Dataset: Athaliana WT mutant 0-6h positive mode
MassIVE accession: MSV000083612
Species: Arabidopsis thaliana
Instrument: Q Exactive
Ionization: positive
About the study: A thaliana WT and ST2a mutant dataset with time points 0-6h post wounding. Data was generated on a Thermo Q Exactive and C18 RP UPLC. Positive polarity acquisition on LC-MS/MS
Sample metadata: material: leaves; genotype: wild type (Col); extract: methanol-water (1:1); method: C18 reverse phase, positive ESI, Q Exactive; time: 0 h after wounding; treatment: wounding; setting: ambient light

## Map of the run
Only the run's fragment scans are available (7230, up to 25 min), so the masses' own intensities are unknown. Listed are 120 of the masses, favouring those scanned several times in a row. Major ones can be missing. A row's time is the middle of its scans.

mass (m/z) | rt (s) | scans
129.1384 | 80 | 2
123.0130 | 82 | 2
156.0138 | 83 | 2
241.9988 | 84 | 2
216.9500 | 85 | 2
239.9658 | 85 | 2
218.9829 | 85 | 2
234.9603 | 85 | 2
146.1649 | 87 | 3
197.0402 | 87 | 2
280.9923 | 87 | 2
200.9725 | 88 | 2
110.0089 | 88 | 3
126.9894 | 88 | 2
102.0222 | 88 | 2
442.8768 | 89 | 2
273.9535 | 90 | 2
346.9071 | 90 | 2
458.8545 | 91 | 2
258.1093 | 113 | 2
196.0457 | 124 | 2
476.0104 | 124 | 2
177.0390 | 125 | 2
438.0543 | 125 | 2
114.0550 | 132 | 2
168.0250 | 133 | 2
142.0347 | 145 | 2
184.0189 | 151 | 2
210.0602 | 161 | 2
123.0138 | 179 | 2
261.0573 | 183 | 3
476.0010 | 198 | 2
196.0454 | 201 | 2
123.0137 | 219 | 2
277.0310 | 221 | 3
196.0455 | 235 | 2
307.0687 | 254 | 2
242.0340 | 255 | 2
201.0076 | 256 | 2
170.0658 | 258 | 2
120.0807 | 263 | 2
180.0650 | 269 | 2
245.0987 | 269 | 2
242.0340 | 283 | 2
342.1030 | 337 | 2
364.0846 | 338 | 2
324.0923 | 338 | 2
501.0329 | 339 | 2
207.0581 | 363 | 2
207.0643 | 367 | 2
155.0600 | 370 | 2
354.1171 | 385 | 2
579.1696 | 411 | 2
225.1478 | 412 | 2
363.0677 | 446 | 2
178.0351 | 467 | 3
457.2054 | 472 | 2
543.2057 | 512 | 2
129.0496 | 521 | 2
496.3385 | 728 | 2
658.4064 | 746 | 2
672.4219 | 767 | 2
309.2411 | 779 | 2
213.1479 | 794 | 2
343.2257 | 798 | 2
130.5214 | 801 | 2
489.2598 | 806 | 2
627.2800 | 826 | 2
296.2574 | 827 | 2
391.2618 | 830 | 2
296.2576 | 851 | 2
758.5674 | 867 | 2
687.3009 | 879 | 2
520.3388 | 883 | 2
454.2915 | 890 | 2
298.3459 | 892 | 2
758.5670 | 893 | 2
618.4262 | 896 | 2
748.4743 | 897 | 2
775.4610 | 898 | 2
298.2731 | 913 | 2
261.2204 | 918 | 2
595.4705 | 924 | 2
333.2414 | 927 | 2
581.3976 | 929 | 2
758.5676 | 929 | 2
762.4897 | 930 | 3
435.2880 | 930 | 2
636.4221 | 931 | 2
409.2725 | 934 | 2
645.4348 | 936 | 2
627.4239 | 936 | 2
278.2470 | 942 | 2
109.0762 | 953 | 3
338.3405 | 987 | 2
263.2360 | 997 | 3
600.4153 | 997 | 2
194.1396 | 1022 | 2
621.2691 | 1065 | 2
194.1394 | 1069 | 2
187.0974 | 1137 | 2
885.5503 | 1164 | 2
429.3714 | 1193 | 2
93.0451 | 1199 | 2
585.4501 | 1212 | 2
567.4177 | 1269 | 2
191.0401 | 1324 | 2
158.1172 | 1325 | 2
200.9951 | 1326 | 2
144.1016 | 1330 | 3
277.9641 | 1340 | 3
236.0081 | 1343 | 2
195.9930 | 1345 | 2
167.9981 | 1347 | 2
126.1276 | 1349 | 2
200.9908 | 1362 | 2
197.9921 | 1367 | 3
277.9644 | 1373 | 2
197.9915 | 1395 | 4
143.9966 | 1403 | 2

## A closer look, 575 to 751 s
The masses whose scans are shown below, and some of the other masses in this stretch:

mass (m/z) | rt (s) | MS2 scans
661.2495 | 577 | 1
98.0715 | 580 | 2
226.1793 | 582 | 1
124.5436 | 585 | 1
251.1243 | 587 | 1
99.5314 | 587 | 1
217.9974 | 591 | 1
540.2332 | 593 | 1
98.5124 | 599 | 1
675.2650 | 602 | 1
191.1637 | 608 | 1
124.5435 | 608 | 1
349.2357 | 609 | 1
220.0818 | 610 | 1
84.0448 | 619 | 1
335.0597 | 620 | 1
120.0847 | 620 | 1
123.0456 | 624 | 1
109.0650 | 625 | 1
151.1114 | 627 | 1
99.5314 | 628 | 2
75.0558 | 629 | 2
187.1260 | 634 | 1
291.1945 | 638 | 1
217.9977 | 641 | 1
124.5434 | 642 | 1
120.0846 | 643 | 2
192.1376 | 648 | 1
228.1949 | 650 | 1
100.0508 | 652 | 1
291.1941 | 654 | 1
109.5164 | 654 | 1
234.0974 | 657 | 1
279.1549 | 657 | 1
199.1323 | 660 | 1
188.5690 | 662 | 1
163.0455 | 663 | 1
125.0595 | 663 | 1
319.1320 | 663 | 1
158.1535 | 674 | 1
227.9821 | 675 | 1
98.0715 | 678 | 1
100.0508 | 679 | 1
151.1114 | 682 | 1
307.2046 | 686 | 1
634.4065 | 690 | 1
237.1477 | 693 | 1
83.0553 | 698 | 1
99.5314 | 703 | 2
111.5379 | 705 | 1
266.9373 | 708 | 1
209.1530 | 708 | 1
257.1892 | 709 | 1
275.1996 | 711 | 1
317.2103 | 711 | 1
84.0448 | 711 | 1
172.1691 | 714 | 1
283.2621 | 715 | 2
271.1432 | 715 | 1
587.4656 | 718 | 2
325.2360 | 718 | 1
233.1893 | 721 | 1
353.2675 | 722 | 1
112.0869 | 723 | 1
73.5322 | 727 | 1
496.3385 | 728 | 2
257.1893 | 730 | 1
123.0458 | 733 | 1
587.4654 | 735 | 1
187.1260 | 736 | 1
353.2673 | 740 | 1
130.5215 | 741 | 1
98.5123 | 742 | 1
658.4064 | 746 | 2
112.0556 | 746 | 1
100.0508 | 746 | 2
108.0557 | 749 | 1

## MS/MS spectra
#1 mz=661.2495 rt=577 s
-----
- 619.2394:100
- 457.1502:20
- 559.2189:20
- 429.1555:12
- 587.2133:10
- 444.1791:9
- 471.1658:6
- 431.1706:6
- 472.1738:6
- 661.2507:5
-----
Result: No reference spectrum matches. Ranked ion formulas (unconfirmed): C33H41O14+, score 0.18.

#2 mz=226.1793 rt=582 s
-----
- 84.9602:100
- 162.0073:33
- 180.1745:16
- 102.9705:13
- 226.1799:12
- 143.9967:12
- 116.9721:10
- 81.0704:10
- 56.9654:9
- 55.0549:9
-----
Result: Tentative composition C13H24NO2+. Some main peaks are unassigned, so the spectrum may be mixed.

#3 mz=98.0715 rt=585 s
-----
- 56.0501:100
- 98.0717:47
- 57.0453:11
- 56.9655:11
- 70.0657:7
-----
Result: Likely formula C4H7N3 ([M+H]+, ion C4H8N3+).
Fragment ions:
- 98.0717: C4H8N3+ precursor
- 57.0453: C2H5N2+ (loss of C2H3N)
- 56.0501: C3H6N+ (loss of CH2N2)

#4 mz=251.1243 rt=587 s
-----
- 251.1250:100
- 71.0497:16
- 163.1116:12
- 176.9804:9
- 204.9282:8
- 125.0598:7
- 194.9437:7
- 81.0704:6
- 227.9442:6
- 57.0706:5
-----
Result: Tentative composition C12H20NaO4+. Another ion of the same compound would help confirm this.
Fragment ions:
- 251.1250: C12H20NaO4+ precursor
- 163.1116: C11H15O+
- 125.0598: C7H9O2+
- 81.0704: C6H9+
- 71.0497: C4H7O+
- 57.0706: C4H9+

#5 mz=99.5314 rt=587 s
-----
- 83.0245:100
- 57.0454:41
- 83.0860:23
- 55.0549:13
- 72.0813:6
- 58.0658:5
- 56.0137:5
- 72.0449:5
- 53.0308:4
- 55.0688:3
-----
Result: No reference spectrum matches. Formula: undetermined.

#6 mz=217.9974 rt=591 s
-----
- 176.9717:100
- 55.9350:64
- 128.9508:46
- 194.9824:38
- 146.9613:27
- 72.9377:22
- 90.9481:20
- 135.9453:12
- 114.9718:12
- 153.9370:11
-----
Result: Reads as inorganic or metal-containing ion.

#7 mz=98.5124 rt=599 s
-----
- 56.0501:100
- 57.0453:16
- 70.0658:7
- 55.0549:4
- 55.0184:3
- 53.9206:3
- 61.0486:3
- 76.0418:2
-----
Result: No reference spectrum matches. Formula: undetermined.

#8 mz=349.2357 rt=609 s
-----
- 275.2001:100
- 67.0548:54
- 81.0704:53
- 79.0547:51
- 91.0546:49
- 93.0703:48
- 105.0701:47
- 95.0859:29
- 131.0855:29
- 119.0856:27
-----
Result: The ion is C21H33O4+.
Chance of each structure for C21H34O5 [M+H-H2O]+:
- CCC=CCC1C(=O)C=CC1CCCCCCCC(=O)OCC(O)CO (0.21)
- other (0.79)
Fragment ions:
- 131.0855: C10H11+
- 119.0856: C9H11+
- 105.0701: C8H9+
- 95.0859: C7H11+
- 93.0703: C7H9+
- 91.0546: C7H7+
- 81.0704: C6H9+
- 79.0547: C6H7+
- 67.0548: C5H7+

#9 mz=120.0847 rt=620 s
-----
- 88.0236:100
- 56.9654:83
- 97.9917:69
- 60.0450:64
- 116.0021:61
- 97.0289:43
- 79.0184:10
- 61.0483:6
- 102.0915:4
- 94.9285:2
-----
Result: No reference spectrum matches. Formula: undetermined.

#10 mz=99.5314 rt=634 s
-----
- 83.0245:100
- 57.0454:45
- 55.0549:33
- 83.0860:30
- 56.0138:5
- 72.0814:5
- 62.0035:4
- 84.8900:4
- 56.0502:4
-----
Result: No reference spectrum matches. Formula: undetermined.

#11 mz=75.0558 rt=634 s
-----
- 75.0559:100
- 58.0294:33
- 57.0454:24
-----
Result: Tentative composition C2H7N2O+.
Chance of each structure for C2H6N2O [M+H]+:
- Acethydrazide, CC(=O)NN (0.07)
- 3-aminoaziridin-2-ol, NC1NC1O (0.03)
- other (0.90)
Fragment ions:
- 75.0559: C2H7N2O+ precursor
- 58.0294: C2H4NO+ (loss of NH3)
- 57.0454: C2H5N2+ (loss of H2O)

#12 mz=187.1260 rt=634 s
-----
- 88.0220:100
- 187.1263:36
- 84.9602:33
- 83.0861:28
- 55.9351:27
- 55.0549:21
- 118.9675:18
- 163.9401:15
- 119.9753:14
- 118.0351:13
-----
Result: Tentative composition C9H19N2S+. Another ion of the same compound would help confirm this.

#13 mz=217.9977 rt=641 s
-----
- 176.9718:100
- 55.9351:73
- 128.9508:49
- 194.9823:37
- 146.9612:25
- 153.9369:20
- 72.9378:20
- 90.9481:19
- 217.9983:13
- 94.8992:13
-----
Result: Reads as inorganic or metal-containing ion.

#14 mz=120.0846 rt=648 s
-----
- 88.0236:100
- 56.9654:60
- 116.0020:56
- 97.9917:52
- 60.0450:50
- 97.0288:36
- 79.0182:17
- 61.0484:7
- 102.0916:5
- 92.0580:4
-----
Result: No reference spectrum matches. Formula: undetermined.

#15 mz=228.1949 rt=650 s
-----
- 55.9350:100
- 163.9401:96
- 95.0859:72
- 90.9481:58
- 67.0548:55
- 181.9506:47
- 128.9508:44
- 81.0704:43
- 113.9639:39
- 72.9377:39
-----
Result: Tentative composition C13H26NO2+. Some main peaks are unassigned, so the spectrum may be mixed.

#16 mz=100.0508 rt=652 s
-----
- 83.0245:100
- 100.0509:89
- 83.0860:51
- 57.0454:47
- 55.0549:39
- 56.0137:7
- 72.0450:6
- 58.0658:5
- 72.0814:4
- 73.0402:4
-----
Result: Tentative composition C3H6N3O+.
Fragment ions:
- 100.0509: C3H6N3O+ precursor
- 83.0245: C3H3N2O+ (loss of NH3)
- 73.0402: C2H5N2O+ (loss of HCN)
- 57.0454: C2H5N2+ (loss of HNCO)
- 56.0137: C2H2NO+ (loss of CH4N2)

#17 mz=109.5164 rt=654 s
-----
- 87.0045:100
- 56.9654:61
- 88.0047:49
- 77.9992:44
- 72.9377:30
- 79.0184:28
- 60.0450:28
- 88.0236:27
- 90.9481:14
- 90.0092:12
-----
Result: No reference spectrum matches. Formula: undetermined.

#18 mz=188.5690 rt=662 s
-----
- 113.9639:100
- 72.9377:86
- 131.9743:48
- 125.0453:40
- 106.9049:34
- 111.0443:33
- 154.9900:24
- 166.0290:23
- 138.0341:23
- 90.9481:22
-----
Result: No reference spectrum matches. Formula: undetermined.

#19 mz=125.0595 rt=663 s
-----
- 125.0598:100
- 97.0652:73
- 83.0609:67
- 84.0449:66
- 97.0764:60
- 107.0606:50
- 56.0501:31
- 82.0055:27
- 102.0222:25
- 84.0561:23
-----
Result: Tentative composition C7H9O2+.

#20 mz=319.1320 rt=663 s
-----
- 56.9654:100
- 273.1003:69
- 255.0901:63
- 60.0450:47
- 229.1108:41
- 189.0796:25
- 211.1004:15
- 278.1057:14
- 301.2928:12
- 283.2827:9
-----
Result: Probably not a sample metabolite as such: calcium adduct ion, CaC15H23N2O3+.

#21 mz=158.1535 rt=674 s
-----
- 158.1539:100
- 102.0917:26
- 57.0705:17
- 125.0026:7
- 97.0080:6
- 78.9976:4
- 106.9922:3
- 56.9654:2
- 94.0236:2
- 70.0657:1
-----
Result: Likely formula C9H19NO ([M+H]+, ion C9H20NO+).
Fragment ions:
- 158.1539: C9H20NO+ precursor
- 102.0917: C5H12NO+ (loss of C4H8)
- 70.0657: C4H8N+ (loss of C5H12O)
- 57.0705: C4H9+

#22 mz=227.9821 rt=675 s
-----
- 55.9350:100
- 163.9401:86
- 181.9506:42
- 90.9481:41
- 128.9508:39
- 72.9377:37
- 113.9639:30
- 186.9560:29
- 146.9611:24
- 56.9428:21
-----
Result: Reads as inorganic or metal-containing ion.

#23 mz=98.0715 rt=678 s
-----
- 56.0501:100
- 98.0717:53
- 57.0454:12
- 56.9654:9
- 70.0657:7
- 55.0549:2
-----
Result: Likely formula C4H7N3 ([M+H]+, ion C4H8N3+).
Fragment ions:
- 98.0717: C4H8N3+ precursor
- 57.0454: C2H5N2+ (loss of C2H3N)
- 56.0501: C3H6N+ (loss of CH2N2)

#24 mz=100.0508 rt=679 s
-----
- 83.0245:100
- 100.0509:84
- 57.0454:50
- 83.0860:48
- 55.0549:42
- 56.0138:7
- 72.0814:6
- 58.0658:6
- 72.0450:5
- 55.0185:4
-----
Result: Tentative composition C3H6N3O+.
Fragment ions:
- 100.0509: C3H6N3O+ precursor
- 83.0245: C3H3N2O+ (loss of NH3)
- 57.0454: C2H5N2+ (loss of HNCO)
- 56.0138: C2H2NO+ (loss of CH4N2)

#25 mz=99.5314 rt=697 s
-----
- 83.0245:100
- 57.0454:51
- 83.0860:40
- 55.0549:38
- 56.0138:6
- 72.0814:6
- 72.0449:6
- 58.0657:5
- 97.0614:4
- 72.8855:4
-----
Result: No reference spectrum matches. Formula: undetermined.

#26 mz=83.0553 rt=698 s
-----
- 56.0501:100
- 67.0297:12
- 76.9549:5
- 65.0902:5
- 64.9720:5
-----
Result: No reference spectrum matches. Formula: undetermined.

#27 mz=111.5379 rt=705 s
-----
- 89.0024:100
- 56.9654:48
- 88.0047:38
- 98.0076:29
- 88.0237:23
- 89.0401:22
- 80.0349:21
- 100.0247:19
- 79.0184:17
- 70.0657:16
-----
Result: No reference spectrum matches. Formula: undetermined.

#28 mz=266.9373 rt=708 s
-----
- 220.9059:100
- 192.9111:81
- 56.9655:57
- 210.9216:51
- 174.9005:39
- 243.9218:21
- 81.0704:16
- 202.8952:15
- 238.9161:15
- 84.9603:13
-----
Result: Reads as inorganic or metal-containing ion.

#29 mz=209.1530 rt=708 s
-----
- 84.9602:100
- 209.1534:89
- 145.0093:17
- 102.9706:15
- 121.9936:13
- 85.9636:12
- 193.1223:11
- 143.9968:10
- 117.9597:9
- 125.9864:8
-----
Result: Tentative composition C13H21O2+. Some main peaks are unassigned, so the spectrum may be mixed.

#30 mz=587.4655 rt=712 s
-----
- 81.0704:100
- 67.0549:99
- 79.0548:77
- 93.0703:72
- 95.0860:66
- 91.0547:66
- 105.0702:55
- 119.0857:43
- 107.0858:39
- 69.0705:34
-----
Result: Tentative composition C37H63O5+.
Fragment ions:
- 119.0857: C9H11+
- 107.0858: C8H11+
- 105.0702: C8H9+
- 95.0860: C7H11+
- 93.0703: C7H9+
- 91.0547: C7H7+
- 81.0704: C6H9+
- 79.0548: C6H7+
- 69.0705: C5H9+
- 67.0549: C5H7+

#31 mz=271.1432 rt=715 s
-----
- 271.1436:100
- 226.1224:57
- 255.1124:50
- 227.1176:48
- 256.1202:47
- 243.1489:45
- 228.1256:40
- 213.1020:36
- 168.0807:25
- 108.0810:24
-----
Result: Likely formula C16H18N2O2 ([M+H]+, ion C16H19N2O2+).
Fragment ions:
- 271.1436: C16H19N2O2+ precursor
- 243.1489: C15H19N2O+ (loss of CO)
- 228.1256: C14H16N2O+•
- 227.1176: C14H15N2O+ (loss of C2H4O)
- 226.1224: C15H16NO+ (loss of CH3NO)
- 213.1020: C13H13N2O+ (loss of C3H6O)
- 168.0807: C12H10N+
- 108.0810: C7H10N+

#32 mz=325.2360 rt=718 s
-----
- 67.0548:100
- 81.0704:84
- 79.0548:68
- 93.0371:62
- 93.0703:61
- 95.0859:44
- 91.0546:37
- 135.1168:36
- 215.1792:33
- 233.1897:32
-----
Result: Probably MG 16:3, C19H32O4, as [M+H]+.
Fragment ions:
- 233.1897: C16H25O+ (loss of C3H8O3)
- 215.1792: C16H23+
- 135.1168: C10H15+
- 95.0859: C7H11+
- 93.0703: C7H9+
- 91.0546: C7H7+
- 81.0704: C6H9+
- 79.0548: C6H7+
- 67.0548: C5H7+

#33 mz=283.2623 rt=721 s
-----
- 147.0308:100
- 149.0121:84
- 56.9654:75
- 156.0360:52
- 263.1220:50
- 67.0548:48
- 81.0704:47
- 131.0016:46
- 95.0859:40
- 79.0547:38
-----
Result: Likely formula C18H34O2 ([M+H]+, ion C18H35O2+). Some main peaks are unassigned, so the spectrum may be mixed.

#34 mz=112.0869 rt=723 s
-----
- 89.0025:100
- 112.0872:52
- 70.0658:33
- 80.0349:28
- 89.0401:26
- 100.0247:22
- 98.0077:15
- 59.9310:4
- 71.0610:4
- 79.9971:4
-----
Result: Tentative composition C5H10N3+. The call may need more than this one scan. Some main peaks are unassigned, so the spectrum may be mixed.

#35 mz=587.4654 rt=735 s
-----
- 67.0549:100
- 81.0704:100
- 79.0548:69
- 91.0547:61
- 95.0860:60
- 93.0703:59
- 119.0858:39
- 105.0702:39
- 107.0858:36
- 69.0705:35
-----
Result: Tentative composition C37H63O5+.
Fragment ions:
- 119.0858: C9H11+
- 107.0858: C8H11+
- 105.0702: C8H9+
- 95.0860: C7H11+
- 93.0703: C7H9+
- 91.0547: C7H7+
- 81.0704: C6H9+
- 79.0548: C6H7+
- 69.0705: C5H9+
- 67.0549: C5H7+

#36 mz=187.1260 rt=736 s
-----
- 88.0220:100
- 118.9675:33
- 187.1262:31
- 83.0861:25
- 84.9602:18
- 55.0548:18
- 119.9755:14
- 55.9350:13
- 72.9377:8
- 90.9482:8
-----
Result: Tentative composition C9H19N2S+. The call may need more than this one scan.
Chance of each structure for C9H18N2S [M+H]+:
- 3-cyclohexyl-1,1-dimethylthiourea, CN(C)C(=S)NC1CCCCC1 (0.41)
- other (0.59)
Fragment ions:
- 187.1262: C9H19N2S+ precursor
- 88.0220: C3H6NS+ (loss of C6H13N)
- 83.0861: C6H11+
- 55.0548: C4H7+

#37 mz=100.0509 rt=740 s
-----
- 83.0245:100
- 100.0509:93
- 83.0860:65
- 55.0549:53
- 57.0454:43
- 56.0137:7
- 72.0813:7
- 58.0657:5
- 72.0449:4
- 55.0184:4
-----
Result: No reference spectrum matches. Formula: undetermined. Losses from the precursor: NH3 to 83.0245, HNCO to 57.0454. Fragments with one fitting formula: 83.0245 C3H3N2O+, 57.0454 C2H5N2+, 56.0137 C2H2NO+, 55.0549 C4H7+.

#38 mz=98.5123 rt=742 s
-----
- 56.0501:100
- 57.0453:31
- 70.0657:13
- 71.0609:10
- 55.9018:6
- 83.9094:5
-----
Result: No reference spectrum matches. Formula: undetermined.

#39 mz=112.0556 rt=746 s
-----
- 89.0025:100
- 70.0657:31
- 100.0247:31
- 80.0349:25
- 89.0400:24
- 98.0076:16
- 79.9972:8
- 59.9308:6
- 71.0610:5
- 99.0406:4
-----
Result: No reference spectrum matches. Formula: undetermined.

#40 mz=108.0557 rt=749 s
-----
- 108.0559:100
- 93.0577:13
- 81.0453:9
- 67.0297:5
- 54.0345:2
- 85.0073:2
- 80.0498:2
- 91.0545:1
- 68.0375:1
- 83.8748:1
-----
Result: Tentative composition C5H6N3+.

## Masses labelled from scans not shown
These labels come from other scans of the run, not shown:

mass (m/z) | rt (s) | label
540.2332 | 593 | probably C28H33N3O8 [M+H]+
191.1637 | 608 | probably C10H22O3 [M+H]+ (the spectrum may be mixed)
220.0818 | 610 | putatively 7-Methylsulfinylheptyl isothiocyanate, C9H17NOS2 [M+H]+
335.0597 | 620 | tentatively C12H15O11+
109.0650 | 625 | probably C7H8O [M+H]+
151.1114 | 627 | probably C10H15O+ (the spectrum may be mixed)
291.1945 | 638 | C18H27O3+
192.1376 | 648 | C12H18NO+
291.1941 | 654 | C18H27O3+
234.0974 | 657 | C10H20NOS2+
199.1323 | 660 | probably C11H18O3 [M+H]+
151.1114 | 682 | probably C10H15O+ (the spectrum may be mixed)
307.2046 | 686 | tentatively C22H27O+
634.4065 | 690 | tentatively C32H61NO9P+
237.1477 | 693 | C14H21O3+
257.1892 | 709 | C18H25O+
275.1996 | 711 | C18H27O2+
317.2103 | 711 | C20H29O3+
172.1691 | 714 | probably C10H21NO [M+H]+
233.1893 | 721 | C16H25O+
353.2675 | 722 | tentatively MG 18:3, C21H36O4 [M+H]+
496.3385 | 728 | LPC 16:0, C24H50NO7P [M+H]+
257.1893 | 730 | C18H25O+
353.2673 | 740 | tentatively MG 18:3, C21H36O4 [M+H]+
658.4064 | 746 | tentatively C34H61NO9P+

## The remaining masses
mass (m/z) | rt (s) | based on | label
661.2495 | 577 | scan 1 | unassigned
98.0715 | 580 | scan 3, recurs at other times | probably C4H7N3 [M+H]+ (perhaps background, or a peak's tail)
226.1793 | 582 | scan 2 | tentatively C13H24NO2+ (the spectrum may be mixed)
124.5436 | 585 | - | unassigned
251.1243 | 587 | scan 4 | tentatively C12H20NaO4+
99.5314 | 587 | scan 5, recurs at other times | unassigned (perhaps background, or a peak's tail)
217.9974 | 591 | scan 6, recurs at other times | probably an inorganic or metal-containing ion (perhaps background, or a peak's tail)
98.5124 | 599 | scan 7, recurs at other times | unassigned (perhaps background, or a peak's tail)
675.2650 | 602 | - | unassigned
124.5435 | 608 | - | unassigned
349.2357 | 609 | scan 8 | C21H33O4+
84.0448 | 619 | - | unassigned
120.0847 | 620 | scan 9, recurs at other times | unassigned (perhaps background, or a peak's tail)
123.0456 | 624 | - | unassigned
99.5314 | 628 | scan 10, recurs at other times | unassigned (perhaps background, or a peak's tail)
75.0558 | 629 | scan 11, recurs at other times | tentatively C2H7N2O+ (perhaps background, or a peak's tail)
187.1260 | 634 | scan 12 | tentatively C9H19N2S+
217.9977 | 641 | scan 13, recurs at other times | probably an inorganic or metal-containing ion (perhaps background, or a peak's tail)
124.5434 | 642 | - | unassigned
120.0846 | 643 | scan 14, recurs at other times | unassigned (perhaps background, or a peak's tail)
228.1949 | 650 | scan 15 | tentatively C13H26NO2+ (the spectrum may be mixed)
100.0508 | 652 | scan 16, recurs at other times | tentatively C3H6N3O+ (perhaps background, or a peak's tail)
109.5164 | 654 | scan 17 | unassigned
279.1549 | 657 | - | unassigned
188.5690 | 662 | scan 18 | unassigned
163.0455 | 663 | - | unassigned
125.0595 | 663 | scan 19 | tentatively C7H9O2+
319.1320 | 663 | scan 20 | probably a calcium adduct ion
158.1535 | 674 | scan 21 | probably C9H19NO [M+H]+
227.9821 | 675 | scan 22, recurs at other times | probably an inorganic or metal-containing ion (perhaps background, or a peak's tail)
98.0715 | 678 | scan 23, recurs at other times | probably C4H7N3 [M+H]+ (perhaps background, or a peak's tail)
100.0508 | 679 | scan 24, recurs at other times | tentatively C3H6N3O+ (perhaps background, or a peak's tail)
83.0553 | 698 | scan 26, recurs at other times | unassigned (perhaps background, or a peak's tail)
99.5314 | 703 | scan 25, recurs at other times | unassigned (perhaps background, or a peak's tail)
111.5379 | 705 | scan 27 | unassigned
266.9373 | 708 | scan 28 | probably an inorganic or metal-containing ion
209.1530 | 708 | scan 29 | tentatively C13H21O2+ (the spectrum may be mixed)
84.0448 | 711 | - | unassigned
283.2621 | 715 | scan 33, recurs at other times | probably C18H34O2 [M+H]+ (the spectrum may be mixed) (perhaps background, or a peak's tail)
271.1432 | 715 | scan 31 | probably C16H18N2O2 [M+H]+
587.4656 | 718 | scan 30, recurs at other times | tentatively C37H63O5+ (perhaps background, or a peak's tail)
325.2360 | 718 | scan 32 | likely MG 16:3, C19H32O4 [M+H]+
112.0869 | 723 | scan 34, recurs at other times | tentatively C5H10N3+ (the spectrum may be mixed) (perhaps background, or a peak's tail)
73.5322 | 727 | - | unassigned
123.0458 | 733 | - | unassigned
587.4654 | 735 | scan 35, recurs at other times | tentatively C37H63O5+ (perhaps background, or a peak's tail)
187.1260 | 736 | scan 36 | tentatively C9H19N2S+
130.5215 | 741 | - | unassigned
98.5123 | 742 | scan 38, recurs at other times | unassigned (perhaps background, or a peak's tail)
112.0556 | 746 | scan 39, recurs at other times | unassigned (perhaps background, or a peak's tail)
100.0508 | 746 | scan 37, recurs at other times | unassigned (perhaps background, or a peak's tail)
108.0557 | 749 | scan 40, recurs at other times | tentatively C5H6N3+ (perhaps background, or a peak's tail)